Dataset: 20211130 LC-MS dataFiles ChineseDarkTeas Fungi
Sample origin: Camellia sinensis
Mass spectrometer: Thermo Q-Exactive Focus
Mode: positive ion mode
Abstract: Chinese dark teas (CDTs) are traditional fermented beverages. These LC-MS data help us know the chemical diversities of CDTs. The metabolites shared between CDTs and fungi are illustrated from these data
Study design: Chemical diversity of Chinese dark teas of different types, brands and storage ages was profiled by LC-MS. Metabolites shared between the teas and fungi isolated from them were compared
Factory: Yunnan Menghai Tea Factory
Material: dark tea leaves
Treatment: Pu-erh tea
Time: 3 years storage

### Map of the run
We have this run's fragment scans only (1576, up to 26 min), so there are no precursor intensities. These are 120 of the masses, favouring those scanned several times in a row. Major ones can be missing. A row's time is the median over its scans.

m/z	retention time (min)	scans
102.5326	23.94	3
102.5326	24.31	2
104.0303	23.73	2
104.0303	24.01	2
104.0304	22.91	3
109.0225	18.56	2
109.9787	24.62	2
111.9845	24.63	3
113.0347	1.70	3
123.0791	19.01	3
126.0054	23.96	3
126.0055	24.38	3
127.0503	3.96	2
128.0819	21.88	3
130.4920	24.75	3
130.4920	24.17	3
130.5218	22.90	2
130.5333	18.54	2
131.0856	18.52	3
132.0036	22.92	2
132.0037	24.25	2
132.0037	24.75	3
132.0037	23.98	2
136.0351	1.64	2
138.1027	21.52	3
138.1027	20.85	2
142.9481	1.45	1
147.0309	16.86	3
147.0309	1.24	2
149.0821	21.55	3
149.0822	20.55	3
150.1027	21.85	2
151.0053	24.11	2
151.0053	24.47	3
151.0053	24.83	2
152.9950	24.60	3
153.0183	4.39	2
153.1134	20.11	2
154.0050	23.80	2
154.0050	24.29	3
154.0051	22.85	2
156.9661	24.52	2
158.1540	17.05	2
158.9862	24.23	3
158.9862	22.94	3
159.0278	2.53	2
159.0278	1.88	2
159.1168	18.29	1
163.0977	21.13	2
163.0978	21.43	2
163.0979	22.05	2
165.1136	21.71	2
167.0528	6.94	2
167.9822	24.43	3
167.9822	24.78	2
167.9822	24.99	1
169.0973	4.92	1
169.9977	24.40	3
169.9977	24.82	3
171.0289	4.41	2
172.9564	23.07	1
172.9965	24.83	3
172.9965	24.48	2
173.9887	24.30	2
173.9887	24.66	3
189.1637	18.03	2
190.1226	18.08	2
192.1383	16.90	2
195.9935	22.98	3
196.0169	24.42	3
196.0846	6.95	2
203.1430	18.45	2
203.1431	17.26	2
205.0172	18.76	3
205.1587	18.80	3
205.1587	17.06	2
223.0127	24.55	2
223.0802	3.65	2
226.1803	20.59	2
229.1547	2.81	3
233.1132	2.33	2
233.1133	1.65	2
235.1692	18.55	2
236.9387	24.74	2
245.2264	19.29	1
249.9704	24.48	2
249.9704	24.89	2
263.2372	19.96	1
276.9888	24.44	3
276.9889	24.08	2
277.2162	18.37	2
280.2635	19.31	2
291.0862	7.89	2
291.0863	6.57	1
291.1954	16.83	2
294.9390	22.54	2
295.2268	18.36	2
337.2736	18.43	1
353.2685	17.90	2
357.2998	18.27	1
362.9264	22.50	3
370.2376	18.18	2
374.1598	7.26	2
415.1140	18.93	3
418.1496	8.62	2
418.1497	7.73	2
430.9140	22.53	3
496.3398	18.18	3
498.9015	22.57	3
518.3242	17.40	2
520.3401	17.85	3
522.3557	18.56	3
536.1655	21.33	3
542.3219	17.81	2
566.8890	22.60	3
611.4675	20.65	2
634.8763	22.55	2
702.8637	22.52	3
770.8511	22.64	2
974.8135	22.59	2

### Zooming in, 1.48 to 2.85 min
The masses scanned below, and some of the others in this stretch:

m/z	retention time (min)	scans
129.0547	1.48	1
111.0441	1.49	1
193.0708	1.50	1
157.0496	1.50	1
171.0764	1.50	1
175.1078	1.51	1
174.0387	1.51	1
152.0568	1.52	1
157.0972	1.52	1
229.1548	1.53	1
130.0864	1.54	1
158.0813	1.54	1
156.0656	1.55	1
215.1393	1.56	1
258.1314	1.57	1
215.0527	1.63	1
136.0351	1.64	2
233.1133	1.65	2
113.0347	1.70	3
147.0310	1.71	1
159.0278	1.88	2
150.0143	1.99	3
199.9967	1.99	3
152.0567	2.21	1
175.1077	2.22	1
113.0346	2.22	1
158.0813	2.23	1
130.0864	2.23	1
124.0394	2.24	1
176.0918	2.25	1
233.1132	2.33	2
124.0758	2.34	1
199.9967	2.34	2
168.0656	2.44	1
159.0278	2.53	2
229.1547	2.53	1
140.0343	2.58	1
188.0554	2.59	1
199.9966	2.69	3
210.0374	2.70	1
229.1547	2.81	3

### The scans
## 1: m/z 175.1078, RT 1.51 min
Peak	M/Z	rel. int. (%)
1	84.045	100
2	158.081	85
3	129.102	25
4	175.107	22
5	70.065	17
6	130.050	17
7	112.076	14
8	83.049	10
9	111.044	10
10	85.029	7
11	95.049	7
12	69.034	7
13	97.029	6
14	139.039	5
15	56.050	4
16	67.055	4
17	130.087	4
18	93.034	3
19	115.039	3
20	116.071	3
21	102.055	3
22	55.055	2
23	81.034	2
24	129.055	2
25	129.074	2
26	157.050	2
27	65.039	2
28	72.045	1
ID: Likely Theanine, CCNC(=O)CCC(N)C(=O)O (C7H14N2O3, [M+H]+). Confidence 0.86. Class: Carboxylic acids and derivatives.
Peak assignments: 69.034 C4H5O+ | 70.065 C4H8N+ | 83.049 C5H7O+ (C2H8N2O2 lost) | 84.045 C4H6NO+ (C3H9NO2 lost) | 85.029 C4H5O2+ (C3H10N2O lost) | 95.049 C6H7O+ | 97.029 C5H5O2+ | 111.044 C6H7O2+ | 112.076 C6H10NO+ (CH5NO2 lost) | 129.102 C6H13N2O+ (CH2O2 lost) | 130.050 C5H8NO3+ (C2H7N lost) | 158.081 C7H12NO3+ (NH3 lost) | 175.107 precursor
Possible structures for C7H14N2O3 [M+H]+ (probability): Theanine, CCNC(=O)CCC(N)C(=O)O (86%) | none of these (14%)

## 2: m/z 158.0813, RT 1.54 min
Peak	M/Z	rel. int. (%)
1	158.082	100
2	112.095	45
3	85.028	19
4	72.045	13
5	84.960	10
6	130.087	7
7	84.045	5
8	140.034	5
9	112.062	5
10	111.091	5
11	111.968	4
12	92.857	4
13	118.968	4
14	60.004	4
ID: Comes out with scan 1, and together they fit one molecule, C7H14N2O3, as [M+H]+ there and [M+H-NH3]+ here. That would make the ion C7H12NO3+.

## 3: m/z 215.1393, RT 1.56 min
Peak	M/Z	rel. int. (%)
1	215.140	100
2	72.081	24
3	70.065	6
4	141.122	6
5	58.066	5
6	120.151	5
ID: C10H19N2O3+; most likely C10H18N2O3 as [M+H]+. No structure assigned. Confidence 0.90. Class: Carboxylic acids and derivatives.
Peak assignments: 58.066 C3H8N+ | 70.065 C4H8N+ | 72.081 C4H10N+ | 215.140 precursor
Possible structures for C10H18N2O3 [M+H]+ (probability): Valylproline, CC(C)C(N)C(=O)N1CCCC1C(=O)O (23%) | none of these (77%)

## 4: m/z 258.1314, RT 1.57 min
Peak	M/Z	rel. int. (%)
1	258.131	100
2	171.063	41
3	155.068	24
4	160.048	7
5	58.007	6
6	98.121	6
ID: Composition C10H21NNaO5+; not identified further. A better scan would help confirm this. Confidence 0.91.
Peak assignments: 155.068 C6H12NaO3+ | 171.063 C6H12NaO4+ (C4H9NO lost) | 258.131 precursor

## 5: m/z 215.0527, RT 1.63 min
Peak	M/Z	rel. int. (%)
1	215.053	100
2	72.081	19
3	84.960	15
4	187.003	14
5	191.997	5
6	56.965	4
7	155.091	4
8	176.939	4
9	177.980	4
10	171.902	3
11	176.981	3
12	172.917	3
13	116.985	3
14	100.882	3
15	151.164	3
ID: Ion formula probably C7H12NaO6+. Another ion of the same compound would help confirm this.

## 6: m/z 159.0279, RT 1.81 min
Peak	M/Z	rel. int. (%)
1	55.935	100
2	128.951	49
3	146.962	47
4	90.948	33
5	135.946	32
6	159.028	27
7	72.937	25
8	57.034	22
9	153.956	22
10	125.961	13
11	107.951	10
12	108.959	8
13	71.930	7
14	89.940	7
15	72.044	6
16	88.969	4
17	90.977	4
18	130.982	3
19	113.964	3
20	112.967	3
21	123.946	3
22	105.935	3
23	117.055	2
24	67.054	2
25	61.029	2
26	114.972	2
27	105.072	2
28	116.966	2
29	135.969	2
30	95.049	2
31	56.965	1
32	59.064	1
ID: Reads as inorganic or metal-containing ion. Confidence 0.80.

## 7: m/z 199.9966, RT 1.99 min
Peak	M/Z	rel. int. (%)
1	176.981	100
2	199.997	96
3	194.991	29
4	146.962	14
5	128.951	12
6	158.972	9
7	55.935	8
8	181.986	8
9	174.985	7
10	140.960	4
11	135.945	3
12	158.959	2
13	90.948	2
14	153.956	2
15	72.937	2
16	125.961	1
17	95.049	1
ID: Reads as inorganic or metal-containing ion. Confidence 0.80.

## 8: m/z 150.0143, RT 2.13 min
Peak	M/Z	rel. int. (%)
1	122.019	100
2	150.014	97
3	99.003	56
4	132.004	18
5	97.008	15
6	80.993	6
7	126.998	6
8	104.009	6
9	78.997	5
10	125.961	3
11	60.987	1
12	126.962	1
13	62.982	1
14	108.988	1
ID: Neutral losses: H2O to 132.004, CO to 122.019.

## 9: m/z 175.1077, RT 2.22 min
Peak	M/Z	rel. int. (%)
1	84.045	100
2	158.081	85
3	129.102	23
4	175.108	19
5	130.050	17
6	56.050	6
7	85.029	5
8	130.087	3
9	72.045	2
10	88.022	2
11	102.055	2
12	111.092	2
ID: Likely Theanine, CCNC(=O)CCC(N)C(=O)O (C7H14N2O3, [M+H]+). Confidence 0.88. Class: Carboxylic acids and derivatives.
Peak assignments: 56.050 C3H6N+ | 84.045 C4H6NO+ (C3H9NO2 lost) | 85.029 C4H5O2+ (C3H10N2O lost) | 129.102 C6H13N2O+ (CH2O2 lost) | 130.050 C5H8NO3+ (C2H7N lost) | 158.081 C7H12NO3+ (NH3 lost) | 175.108 precursor
Possible structures for C7H14N2O3 [M+H]+ (probability): Theanine, CCNC(=O)CCC(N)C(=O)O (88%) | none of these (12%)

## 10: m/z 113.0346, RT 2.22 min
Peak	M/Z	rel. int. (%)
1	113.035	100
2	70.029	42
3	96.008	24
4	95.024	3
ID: Likely Uracil, O=c1cc[nH]c(=O)[nH]1 or a close isomer (C4H4N2O2, [M+H]+). Confidence 0.80. Class: Diazines.
Peak assignments: 70.029 C3H4NO+ (HNCO lost) | 95.024 C4H3N2O+ (H2O lost) | 96.008 C4H2NO2+ (NH3 lost) | 113.035 precursor
Possible structures for C4H4N2O2 [M+H]+ (probability): Uracil, O=c1cc[nH]c(=O)[nH]1 (49%) | none of these (51%)

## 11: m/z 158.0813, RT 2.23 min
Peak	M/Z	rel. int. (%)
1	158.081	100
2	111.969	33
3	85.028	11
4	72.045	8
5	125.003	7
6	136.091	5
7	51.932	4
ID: Comes out with scan 9, and the two masses fit one molecule, C7H14N2O3, as [M+H]+ there and [M+H-NH3]+ here. The ion is then C7H12NO3+.

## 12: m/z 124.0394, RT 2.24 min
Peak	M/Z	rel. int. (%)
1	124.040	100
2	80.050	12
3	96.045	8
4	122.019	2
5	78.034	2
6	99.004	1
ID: Likely nicotinic acid, O=C(O)c1cccnc1 (C6H5NO2, [M+H]+). Confidence 0.87. Class: Pyridines and derivatives.
Peak assignments: 78.034 C5H4N+ (CH2O2 lost) | 80.050 C5H6N+ (CO2 lost) | 96.045 C5H6NO+ (CO lost) | 124.040 precursor
Possible structures for C6H5NO2 [M+H]+ (probability): nicotinic acid, O=C(O)c1cccnc1 (87%) | none of these (13%)

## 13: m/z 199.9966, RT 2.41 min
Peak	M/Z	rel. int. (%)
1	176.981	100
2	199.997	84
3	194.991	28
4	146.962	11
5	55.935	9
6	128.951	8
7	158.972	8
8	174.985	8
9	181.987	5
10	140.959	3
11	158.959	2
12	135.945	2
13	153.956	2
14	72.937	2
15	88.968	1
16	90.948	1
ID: Reads as inorganic or metal-containing ion. Confidence 0.80.

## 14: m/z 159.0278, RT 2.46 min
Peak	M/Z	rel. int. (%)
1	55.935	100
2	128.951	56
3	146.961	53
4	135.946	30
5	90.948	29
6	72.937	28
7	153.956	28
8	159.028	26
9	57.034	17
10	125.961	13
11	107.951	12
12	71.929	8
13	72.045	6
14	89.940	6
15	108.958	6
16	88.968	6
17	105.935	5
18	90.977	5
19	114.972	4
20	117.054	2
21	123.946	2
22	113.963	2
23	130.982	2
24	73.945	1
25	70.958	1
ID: Reads as inorganic or metal-containing ion. Confidence 0.80.

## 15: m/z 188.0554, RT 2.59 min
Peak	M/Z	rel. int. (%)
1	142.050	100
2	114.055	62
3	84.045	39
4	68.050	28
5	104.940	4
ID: [M+H]+ of C7H9NO5; best candidate, uncertain: 1-(carboxymethyl)-5-oxopyrrolidine-2-carboxylic acid, O=C(O)CN1C(=O)CCC1C(=O)O. Confidence 0.51. Class: Carboxylic acids and derivatives.
Peak assignments: 68.050 C4H6N+ | 84.045 C4H6NO+ | 114.055 C5H8NO2+ (C2H2O3 lost) | 142.050 C6H8NO3+ (CH2O2 lost)
Possible structures for C7H9NO5 [M+H]+ (probability): 1-(carboxymethyl)-5-oxopyrrolidine-2-carboxylic acid, O=C(O)CN1C(=O)CCC1C(=O)O (51%) | O=C(O)C(=O)C1CNC(C(=O)O)C1 (in silico) (4%) | none of these (45%)

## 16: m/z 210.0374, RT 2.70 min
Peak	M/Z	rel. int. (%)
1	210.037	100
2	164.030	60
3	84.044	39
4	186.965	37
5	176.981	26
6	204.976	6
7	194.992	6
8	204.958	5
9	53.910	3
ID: Composition C7H9NNaO5+; not identified further. Another ion of the same compound would help confirm this.

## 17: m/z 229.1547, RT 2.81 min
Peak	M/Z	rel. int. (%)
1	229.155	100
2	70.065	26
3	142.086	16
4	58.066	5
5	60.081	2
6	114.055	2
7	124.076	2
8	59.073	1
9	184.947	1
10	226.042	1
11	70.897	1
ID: [M]+ of C11H21N2O3; a weak lead is Tmap, CC(C(=O)N1CCCC1C(=O)[O-])[N+](C)(C)C or something close to it. Confidence 0.51. Class: Carboxylic acids and derivatives.
Peak assignments: 58.066 C3H8N+ | 60.081 C3H10N+ | 70.065 C4H8N+ | 114.055 C5H8NO2+ | 124.076 C7H10NO+ | 142.086 C7H12NO2+ (C4H9NO lost) | 229.155 precursor
Possible structures for C11H20N2O3 [M]+ (probability): Tmap, CC(C(=O)N1CCCC1C(=O)[O-])[N+](C)(C)C (40%) | none of these (60%)

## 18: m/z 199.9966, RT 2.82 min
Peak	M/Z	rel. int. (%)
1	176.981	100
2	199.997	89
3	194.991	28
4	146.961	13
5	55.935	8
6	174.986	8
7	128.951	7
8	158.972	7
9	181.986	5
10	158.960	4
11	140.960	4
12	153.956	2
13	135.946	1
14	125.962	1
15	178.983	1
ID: Reads as inorganic or metal-containing ion. Confidence 0.80.

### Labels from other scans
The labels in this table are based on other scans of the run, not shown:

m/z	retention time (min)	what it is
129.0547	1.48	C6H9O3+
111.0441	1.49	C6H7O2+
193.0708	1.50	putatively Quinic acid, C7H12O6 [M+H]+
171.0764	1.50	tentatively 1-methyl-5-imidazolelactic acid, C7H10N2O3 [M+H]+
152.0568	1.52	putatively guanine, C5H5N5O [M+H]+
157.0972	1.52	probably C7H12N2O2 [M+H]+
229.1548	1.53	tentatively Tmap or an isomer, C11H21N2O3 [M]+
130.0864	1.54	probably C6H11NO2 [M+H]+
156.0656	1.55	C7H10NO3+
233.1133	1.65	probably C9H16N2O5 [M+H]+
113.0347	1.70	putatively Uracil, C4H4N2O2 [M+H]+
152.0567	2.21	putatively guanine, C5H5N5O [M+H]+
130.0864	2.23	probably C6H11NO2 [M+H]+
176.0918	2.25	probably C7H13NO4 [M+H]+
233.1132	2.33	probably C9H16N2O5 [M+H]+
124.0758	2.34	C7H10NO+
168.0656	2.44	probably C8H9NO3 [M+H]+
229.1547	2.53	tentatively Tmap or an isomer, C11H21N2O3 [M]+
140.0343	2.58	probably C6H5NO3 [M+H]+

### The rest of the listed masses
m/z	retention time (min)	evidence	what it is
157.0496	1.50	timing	probably [M+H-2H2O]+ of the molecule that gives 193.0708 (putatively Quinic acid)
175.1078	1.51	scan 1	likely Theanine, C7H14N2O3 [M+H]+
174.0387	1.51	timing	probably [M+Na]+ of the molecule that gives 152.0568 (putatively guanine)
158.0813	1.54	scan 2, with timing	probably [M+H-NH3]+ of the molecule that gives 175.1078 (likely Theanine)
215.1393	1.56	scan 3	probably C10H18N2O3 [M+H]+
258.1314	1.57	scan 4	probably C10H21NNaO5+
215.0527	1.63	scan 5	tentatively C7H12NaO6+
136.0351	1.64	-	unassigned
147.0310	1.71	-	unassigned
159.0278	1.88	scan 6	probably an inorganic or metal-containing ion
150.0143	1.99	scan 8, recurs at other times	unassigned (perhaps background, or a peak's tail)
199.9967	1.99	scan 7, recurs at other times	probably an inorganic or metal-containing ion (perhaps background, or a peak's tail)
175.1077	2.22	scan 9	likely Theanine, C7H14N2O3 [M+H]+
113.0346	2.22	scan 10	likely Uracil or an isomer, C4H4N2O2 [M+H]+
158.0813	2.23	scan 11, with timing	probably [M+H-NH3]+ of the molecule that gives 175.1077 (likely Theanine)
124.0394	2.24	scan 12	likely nicotinic acid, C6H5NO2 [M+H]+
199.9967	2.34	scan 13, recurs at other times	probably an inorganic or metal-containing ion (perhaps background, or a peak's tail)
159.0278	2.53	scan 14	probably an inorganic or metal-containing ion
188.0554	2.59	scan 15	tentatively 1-(carboxymethyl)-5-oxopyrrolidine-2-carboxylic acid, C7H9NO5 [M+H]+
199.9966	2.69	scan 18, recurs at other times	probably an inorganic or metal-containing ion (perhaps background, or a peak's tail)
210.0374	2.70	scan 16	probably C7H9NNaO5+
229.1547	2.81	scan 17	tentatively Tmap or an isomer, C11H21N2O3 [M]+

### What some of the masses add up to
- At 1.50 min, 2 masses probably come from one molecule, putatively Quinic acid (C7H12O6): 193.0708 [M+H]+ and 157.0496 [M+H-2H2O]+.
- At 1.51 min, 2 masses probably come from one molecule, likely Theanine (C7H14N2O3): 175.1078 [M+H]+ and 158.0813 [M+H-NH3]+.
- At 1.52 min, 2 masses probably come from one molecule, putatively guanine (C5H5N5O): 152.0568 [M+H]+ and 174.0387 [M+Na]+.
- At 2.22 min, 2 masses probably come from one molecule, likely Theanine (C7H14N2O3): 175.1077 [M+H]+ and 158.0813 [M+H-NH3]+.